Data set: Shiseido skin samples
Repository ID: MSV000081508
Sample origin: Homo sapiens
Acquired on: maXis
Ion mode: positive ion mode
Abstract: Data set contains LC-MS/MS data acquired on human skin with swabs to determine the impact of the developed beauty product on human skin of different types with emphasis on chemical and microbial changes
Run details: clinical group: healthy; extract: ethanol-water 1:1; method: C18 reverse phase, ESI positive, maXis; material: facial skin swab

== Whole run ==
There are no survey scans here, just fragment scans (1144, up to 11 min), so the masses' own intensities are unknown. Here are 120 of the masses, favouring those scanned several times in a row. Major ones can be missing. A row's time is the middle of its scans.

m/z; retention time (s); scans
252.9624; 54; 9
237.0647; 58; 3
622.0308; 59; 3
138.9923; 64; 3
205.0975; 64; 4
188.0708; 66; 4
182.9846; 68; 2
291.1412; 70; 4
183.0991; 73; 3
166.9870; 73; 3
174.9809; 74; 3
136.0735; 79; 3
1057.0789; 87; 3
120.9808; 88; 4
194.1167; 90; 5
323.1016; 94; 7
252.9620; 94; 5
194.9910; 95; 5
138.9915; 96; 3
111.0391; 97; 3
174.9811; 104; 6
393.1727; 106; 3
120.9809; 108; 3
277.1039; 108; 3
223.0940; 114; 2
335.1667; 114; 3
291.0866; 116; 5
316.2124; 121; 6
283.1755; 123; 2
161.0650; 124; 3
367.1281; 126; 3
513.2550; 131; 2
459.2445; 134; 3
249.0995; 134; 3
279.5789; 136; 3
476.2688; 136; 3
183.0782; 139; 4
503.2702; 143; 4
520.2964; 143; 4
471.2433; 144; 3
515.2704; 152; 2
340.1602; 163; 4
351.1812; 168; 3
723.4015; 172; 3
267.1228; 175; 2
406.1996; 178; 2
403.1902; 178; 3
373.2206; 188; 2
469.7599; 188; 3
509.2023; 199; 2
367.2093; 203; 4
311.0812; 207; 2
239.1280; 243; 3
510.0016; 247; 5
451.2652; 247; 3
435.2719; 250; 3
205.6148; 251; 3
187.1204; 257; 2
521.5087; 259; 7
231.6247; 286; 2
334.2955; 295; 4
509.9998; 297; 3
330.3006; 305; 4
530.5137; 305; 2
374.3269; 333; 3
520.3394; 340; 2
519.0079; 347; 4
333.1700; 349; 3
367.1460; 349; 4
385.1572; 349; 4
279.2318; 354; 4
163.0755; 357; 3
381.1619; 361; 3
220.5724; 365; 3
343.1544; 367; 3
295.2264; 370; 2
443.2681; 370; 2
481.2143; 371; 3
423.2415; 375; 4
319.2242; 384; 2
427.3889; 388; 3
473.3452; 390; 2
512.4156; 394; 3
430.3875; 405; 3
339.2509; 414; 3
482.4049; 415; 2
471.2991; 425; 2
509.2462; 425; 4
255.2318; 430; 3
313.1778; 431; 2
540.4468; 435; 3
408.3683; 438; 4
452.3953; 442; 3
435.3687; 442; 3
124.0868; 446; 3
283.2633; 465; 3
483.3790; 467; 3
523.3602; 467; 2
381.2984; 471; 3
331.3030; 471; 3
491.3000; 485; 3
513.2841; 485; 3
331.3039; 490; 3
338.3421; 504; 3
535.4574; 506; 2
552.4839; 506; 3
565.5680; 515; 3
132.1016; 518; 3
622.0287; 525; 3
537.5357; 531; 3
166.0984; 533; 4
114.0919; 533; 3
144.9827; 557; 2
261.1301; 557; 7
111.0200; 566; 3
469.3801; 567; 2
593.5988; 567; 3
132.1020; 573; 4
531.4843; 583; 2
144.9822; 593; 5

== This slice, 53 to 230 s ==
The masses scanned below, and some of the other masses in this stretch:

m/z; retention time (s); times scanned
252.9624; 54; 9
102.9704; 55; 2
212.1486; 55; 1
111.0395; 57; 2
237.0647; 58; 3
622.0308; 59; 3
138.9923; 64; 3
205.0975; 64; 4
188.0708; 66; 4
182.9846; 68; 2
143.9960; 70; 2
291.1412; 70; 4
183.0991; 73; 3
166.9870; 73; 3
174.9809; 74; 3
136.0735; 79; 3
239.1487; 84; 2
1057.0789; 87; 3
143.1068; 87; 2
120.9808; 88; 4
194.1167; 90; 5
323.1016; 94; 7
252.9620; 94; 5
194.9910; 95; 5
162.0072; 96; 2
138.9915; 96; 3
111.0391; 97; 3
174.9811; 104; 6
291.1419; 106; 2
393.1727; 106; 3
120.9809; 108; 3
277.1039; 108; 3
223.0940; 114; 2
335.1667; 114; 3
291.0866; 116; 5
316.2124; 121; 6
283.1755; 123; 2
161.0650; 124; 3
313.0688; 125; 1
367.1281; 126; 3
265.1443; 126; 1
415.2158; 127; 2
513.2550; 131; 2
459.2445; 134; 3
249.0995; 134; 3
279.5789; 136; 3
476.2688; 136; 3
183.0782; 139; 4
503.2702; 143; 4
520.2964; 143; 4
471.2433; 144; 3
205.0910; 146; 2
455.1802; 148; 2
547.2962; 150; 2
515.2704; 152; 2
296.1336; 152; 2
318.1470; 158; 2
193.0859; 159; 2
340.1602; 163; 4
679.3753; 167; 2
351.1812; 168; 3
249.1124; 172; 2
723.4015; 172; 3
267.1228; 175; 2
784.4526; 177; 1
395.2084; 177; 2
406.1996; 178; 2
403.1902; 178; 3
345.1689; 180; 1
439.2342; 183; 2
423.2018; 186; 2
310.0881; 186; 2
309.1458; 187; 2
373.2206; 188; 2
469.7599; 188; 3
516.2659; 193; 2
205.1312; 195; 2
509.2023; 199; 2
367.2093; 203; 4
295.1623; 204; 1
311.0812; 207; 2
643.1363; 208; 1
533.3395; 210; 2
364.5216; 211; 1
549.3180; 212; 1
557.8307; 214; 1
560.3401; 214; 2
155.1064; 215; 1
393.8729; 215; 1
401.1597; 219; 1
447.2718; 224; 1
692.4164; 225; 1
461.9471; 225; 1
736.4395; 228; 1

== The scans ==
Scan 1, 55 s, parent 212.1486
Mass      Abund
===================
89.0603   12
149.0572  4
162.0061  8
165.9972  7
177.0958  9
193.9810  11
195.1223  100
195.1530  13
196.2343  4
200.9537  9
Best ion formula, uncertain: C8H22NO5+. (p = 0.66).
Assigned peaks:
- 89.0603 C4H9O2+
- 195.1223 C8H19O5+ (NH3 lost)

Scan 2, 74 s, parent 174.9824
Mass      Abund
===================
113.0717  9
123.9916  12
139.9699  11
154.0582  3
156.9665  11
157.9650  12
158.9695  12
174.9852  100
Reads as inorganic or metal-containing ion. This scan alone may not settle the call. (p = 0.77)

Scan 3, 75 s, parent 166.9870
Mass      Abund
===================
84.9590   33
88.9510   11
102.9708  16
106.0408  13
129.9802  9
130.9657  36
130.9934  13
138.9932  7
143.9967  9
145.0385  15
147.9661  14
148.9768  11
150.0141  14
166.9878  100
Reads as inorganic or metal-containing ion. This scan alone may not settle the call. (p = 0.76)

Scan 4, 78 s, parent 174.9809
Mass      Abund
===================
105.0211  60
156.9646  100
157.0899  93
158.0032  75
Reads as inorganic or metal-containing ion. This scan alone may not settle the call. (p = 0.77)

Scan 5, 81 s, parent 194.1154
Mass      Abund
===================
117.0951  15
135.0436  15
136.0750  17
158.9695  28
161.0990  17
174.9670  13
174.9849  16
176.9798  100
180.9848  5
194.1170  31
Reads as inorganic or metal-containing ion. This scan alone may not settle the call. (p = 0.76)

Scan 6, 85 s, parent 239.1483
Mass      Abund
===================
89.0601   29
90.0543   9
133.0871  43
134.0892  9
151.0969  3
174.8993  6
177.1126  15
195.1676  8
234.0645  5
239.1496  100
Likely pentaethylene glycol, OCCOCCOCCOCCOCCO (C10H22O6, [M+H]+). (p = 0.85). Class: Organooxygen compounds.
Assigned peaks:
- 89.0601 C4H9O2+ from *CCOCCO
- 133.0871 C6H13O3+ from *CCOCCOCCO
- 151.0969 C6H15O4+ from *OCCOCCOCCO
- 177.1126 C8H17O4+ from *CCOCCOCCOCCO
- 239.1496 precursor
Possible structures for C10H22O6 [M+H]+ (probability):
- pentaethylene glycol, OCCOCCOCCOCCOCCO (0.85)
- other (0.15)

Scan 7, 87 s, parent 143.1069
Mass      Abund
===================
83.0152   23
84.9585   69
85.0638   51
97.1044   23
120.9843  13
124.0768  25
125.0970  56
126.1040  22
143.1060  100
C8H15O2+; most likely C8H14O2 as [M+H]+. No structure assigned.

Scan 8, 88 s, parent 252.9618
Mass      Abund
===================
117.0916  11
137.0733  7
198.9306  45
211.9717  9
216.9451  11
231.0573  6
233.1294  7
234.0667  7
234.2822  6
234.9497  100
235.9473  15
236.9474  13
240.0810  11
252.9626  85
Reads as inorganic or metal-containing ion. (p = 0.80)

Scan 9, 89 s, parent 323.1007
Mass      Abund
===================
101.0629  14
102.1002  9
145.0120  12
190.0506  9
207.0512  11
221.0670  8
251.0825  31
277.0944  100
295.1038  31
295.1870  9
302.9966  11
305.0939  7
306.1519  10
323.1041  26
Best ion formula, uncertain: C18H15N2O4+. This scan alone may not settle the call. (p = 0.74).
Assigned peaks:
- 190.0506 C10H8NO3+ (C8H7NO lost)
- 251.0825 C15H11N2O2+ (C3H4O2 lost)
- 277.0944 C17H13N2O2+ (CH2O2 lost)
- 305.0939 C18H13N2O3+ (H2O lost)
- 323.1041 precursor

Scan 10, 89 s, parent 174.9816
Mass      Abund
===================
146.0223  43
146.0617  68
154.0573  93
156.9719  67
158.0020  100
Reads as inorganic or metal-containing ion. This scan alone may not settle the call. (p = 0.76)

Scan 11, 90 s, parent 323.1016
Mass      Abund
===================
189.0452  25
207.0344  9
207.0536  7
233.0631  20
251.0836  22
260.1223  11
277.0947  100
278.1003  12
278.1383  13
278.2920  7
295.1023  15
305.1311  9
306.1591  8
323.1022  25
Best ion formula, uncertain: C18H15N2O4+. This scan alone may not settle the call. (p = 0.74).
Assigned peaks:
- 207.0536 C13H7N2O+ (C5H8O3 lost)
- 251.0836 C15H11N2O2+ (C3H4O2 lost)
- 277.0947 C17H13N2O2+ (CH2O2 lost)
- 323.1022 precursor

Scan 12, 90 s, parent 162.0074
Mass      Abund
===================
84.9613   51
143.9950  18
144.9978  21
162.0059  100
Reads as calcium adduct ion (CaC3H8NO4+). This scan alone may not settle the call. (p = 0.71)

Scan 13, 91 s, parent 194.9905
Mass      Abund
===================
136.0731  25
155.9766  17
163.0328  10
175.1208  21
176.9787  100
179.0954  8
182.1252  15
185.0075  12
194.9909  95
Composition C6H4NaO6+; not identified further. This scan alone may not settle the call.

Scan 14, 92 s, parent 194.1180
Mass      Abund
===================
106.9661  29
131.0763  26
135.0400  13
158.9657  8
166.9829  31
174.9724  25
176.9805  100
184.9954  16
Best ion formula, uncertain: C11H16NO2+. Some main peaks are unassigned, so the spectrum may be mixed.

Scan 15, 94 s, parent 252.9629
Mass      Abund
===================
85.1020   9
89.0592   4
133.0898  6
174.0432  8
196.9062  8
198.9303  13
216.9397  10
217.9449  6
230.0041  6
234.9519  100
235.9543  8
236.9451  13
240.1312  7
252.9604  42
Reads as inorganic or metal-containing ion. (p = 0.80)

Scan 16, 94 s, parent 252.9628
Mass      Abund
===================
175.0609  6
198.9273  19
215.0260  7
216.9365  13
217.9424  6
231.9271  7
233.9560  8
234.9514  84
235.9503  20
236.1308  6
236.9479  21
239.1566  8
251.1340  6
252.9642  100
Reads as inorganic or metal-containing ion. (p = 0.80)

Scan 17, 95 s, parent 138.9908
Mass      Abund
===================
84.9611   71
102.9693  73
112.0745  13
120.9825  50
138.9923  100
Reads as calcium adduct ion (CaCH7O5+). (p = 0.79)

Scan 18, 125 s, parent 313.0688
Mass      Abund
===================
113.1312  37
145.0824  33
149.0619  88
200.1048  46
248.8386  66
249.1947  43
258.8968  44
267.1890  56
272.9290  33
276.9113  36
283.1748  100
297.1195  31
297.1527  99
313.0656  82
Composition C15H14NaO6+; not identified further. This ion alone may not settle the call. Some main peaks are unassigned, so the spectrum may be mixed.

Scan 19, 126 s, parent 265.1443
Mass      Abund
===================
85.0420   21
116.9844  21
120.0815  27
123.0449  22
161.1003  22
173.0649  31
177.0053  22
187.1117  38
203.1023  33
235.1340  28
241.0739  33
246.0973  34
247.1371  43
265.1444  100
Precursor loses CH2O to 235.1340.

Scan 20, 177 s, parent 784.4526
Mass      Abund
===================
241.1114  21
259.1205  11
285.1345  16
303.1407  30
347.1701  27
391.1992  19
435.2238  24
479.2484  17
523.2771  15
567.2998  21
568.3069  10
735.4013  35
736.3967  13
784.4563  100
Unknown.

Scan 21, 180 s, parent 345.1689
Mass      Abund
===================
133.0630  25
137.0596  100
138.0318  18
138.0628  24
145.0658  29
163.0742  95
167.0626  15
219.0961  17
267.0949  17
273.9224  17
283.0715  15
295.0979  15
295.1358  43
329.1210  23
Composition C20H25O5+; not identified further.

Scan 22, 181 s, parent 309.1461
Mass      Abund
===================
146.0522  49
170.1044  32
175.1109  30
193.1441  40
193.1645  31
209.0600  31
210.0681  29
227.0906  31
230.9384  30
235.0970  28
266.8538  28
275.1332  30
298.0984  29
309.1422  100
Best ion formula, uncertain: C15H21N2O5+. This scan alone may not settle the call.

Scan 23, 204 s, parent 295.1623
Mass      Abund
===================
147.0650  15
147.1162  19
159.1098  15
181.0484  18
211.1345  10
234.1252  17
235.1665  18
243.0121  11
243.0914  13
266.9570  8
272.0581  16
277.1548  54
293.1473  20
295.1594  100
Candidate ion formulas, none certain: C15H23N2O4+ 0.46.

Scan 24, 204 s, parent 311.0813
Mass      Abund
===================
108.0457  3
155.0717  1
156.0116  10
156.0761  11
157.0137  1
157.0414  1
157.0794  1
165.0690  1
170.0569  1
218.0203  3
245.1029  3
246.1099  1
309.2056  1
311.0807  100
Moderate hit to Sulfadimethoxine, COc1cc(NS(=O)(=O)c2ccc(N)cc2)nc(OC)n1; C12H14N4O4S as [M+H]+. The formula is firmer than the structure. Compound class: Benzene and substituted derivatives.
Assigned peaks:
- 108.0457 C6H6NO+
- 155.0717 C8H11O3+ (C4H4N4OS lost)
- 156.0116 C6H6NO2S+ (C6H9N3O2 lost)
- 156.0761 C6H10N3O2+ (C6H5NO2S lost)
- 245.1029 C12H13N4O2+ (H2O2S lost)
- 311.0807 precursor

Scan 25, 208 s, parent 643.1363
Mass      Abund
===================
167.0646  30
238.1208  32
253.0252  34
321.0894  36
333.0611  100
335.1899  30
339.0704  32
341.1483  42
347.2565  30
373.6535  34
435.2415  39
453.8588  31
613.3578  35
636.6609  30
Elutes with scan 24, and together they fit one molecule, C12H14N4O4S, as [M+H]+ there and [2M+Na]+ here. That would make the ion C24H28N8NaO8S2+.

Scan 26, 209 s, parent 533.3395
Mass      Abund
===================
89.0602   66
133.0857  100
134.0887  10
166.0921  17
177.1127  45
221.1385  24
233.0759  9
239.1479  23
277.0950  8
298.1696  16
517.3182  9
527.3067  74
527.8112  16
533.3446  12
By mass alone: 89.0602 C4H9O2+.

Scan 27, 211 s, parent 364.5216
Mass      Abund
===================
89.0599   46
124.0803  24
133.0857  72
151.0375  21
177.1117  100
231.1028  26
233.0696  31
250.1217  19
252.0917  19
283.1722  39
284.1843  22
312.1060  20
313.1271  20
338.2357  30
By mass alone: 89.0599 C4H9O2+.

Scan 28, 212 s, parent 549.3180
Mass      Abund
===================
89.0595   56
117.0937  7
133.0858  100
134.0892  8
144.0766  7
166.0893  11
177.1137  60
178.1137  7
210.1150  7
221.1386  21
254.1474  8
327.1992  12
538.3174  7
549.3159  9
Best ion formula, uncertain: C23H49O14+. This scan alone may not settle the call. (p = 0.68).
Assigned peaks:
- 89.0595 C4H9O2+
- 133.0858 C6H13O3+
- 177.1137 C8H17O4+
- 221.1386 C10H21O5+
- 327.1992 C14H31O8+
- 549.3159 precursor
Possible structures for C23H48O14 [M+H]+ (probability):
- OCCOCCOCCOCCOCCOC(CO)(CO)OCCOCCOCCOCCOCCO (0.25)
- other (0.75)

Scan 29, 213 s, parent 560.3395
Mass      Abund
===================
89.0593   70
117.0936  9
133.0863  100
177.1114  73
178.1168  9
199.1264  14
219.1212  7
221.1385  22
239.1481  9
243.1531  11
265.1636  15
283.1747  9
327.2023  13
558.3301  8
By mass alone: 89.0593 C4H9O2+.

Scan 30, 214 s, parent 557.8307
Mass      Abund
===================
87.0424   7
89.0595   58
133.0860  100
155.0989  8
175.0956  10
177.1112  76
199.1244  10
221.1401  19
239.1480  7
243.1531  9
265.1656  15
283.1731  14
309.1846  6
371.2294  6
By mass alone: 89.0595 C4H9O2+, 87.0424 C4H7O2+.

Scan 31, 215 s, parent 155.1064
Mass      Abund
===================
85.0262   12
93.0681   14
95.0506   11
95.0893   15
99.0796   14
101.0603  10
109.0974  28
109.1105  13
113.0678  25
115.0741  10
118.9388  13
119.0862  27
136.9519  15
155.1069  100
Composition C9H15O2+; not identified further.

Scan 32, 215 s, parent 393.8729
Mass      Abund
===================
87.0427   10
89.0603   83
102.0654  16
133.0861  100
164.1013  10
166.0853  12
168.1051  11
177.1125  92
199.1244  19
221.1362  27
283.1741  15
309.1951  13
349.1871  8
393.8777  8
By mass alone: 89.0603 C4H9O2+, 87.0427 C4H7O2+.

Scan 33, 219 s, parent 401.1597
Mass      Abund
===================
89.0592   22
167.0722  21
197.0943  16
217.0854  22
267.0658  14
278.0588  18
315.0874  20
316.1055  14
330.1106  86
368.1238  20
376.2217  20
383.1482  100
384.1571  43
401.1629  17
Best ion formula, uncertain: C22H25O7+. (p = 0.82).
Assigned peaks:
- 89.0592 C4H9O2+
- 167.0722 C9H11O3+
- 197.0943 C14H13O+
- 217.0854 C13H13O3+ (C9H12O4 lost)
- 267.0658 C16H11O4+ (C6H14O3 lost)
- 315.0874 C17H15O6+ (C5H10O lost)
- 383.1482 C22H23O6+ (H2O lost)
- 401.1629 precursor

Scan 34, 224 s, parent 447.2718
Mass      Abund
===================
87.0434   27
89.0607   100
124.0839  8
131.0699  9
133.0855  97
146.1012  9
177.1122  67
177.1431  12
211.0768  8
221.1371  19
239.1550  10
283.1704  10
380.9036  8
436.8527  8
Candidate ion formulas, none certain: C21H39N2O8+ 0.10. By mass alone: 89.0607 C4H9O2+, 87.0434 C4H7O2+.

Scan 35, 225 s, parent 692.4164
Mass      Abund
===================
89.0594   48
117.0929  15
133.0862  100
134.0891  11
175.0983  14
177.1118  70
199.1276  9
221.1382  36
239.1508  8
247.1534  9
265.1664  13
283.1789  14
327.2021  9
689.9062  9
By mass alone: 117.0929 C6H13O2+, 89.0594 C4H9O2+.

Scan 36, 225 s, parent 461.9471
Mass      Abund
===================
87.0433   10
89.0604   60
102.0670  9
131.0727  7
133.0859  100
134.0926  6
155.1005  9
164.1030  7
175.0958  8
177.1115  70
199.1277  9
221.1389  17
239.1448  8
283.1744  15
By mass alone: 89.0604 C4H9O2+, 87.0433 C4H7O2+.

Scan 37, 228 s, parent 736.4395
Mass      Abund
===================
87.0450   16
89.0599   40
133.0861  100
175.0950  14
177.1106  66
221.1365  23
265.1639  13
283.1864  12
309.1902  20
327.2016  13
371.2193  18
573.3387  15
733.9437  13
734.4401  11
Best ion formula, uncertain: C32H66NO17+. The call may need more than this one scan. (p = 0.53).
Assigned peaks:
- 87.0450 C4H7O2+
- 89.0599 C4H9O2+
- 133.0861 C6H13O3+
- 175.0950 C8H15O4+
- 177.1106 C8H17O4+
- 221.1365 C10H21O5+
- 265.1639 C12H25O6+
- 309.1902 C14H29O7+
- 327.2016 C14H31O8+
- 371.2193 C23H31O4+

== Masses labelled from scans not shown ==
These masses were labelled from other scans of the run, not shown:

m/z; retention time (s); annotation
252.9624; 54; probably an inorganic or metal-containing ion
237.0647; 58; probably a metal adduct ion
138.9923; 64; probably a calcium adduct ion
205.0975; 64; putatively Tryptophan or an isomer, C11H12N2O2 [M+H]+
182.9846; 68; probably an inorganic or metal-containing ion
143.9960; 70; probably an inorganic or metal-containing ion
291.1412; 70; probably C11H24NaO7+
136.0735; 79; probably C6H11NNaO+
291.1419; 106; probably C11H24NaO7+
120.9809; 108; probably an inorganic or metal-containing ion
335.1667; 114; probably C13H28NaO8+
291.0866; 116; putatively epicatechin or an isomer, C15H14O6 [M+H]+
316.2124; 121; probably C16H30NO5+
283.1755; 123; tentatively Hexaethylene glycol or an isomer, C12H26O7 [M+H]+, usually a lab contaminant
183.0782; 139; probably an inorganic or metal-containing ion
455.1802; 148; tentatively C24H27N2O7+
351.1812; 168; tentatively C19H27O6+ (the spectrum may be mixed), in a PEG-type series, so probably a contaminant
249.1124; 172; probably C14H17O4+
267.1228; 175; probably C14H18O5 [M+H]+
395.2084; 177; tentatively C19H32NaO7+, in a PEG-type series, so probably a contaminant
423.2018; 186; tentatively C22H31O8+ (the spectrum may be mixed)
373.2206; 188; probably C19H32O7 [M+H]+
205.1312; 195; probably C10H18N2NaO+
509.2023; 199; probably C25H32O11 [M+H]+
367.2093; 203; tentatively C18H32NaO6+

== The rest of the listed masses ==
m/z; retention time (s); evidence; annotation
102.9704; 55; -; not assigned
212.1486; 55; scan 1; tentatively C8H22NO5+
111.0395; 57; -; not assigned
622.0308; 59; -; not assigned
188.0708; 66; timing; probably [M+H-NH3]+ of the molecule that gives 205.0975 (putatively Tryptophan or an isomer)
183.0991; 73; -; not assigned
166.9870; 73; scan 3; probably an inorganic or metal-containing ion
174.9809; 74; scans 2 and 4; probably an inorganic or metal-containing ion
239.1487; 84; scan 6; likely pentaethylene glycol, C10H22O6 [M+H]+, usually a lab contaminant
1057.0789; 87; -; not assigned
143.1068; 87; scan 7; probably C8H14O2 [M+H]+
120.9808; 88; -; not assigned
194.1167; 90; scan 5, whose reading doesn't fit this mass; not assigned
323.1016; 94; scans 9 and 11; tentatively C18H15N2O4+
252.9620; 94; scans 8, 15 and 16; probably an inorganic or metal-containing ion
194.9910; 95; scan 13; probably C6H4NaO6+
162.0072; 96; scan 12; probably a calcium adduct ion
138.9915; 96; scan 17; probably a calcium adduct ion
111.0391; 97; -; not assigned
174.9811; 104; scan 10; probably an inorganic or metal-containing ion
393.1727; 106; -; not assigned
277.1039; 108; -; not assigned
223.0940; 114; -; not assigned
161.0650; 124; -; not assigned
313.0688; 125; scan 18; probably C15H14NaO6+ (the spectrum may be mixed)
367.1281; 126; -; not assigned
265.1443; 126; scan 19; not assigned
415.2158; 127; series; probably an ethoxylated polymer, in a series 44.026 Da apart in neutral mass
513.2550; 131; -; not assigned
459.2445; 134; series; probably an ethoxylated polymer, in a series 44.026 Da apart in neutral mass
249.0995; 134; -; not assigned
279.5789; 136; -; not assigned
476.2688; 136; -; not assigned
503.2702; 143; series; probably an ethoxylated polymer, in a series 44.026 Da apart in neutral mass
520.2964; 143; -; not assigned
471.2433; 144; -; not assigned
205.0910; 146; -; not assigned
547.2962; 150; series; probably an ethoxylated polymer, in a series 44.026 Da apart in neutral mass
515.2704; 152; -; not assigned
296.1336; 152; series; probably an ethoxylated polymer, in a series 44.026 Da apart in neutral mass
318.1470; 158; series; probably an ethoxylated polymer, in a series 44.026 Da apart in neutral mass
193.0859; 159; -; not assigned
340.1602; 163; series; probably an ethoxylated polymer, in a series 44.026 Da apart in neutral mass
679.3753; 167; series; probably an ethoxylated polymer, in a series 44.026 Da apart in neutral mass
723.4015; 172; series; probably an ethoxylated polymer, in a series 44.026 Da apart in neutral mass
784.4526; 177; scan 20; not assigned
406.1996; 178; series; probably an ethoxylated polymer, in a series 44.026 Da apart in neutral mass
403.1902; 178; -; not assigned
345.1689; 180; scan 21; probably C20H25O5+
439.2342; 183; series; probably an ethoxylated polymer, in a series 44.026 Da apart in neutral mass
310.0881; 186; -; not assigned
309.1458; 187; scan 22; tentatively C15H21N2O5+
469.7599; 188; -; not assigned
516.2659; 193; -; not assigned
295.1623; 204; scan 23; not assigned
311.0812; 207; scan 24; tentatively Sulfadimethoxine or an isomer, C12H14N4O4S [M+H]+, often an added standard
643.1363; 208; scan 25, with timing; probably [2M+Na]+ of the molecule that gives 311.0812 (tentatively Sulfadimethoxine or an isomer), often an added standard
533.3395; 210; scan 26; not assigned
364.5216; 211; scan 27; not assigned
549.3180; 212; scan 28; tentatively C23H49O14+
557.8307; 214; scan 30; not assigned
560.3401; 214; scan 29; not assigned
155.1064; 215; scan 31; probably C9H15O2+
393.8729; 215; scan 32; not assigned
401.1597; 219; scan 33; tentatively C22H25O7+
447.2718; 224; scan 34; not assigned
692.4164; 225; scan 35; not assigned
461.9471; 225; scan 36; not assigned
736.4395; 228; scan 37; tentatively C32H66NO17+

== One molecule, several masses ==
- At 64 s, 2 masses probably come from one molecule, putatively Tryptophan or an isomer (C11H12N2O2): 205.0975 [M+H]+ and 188.0708 [M+H-NH3]+.
- At 207 s, 2 masses probably come from one molecule, tentatively Sulfadimethoxine or an isomer (C12H14N4O4S), often an added standard: 311.0812 [M+H]+ and 643.1363 [2M+Na]+.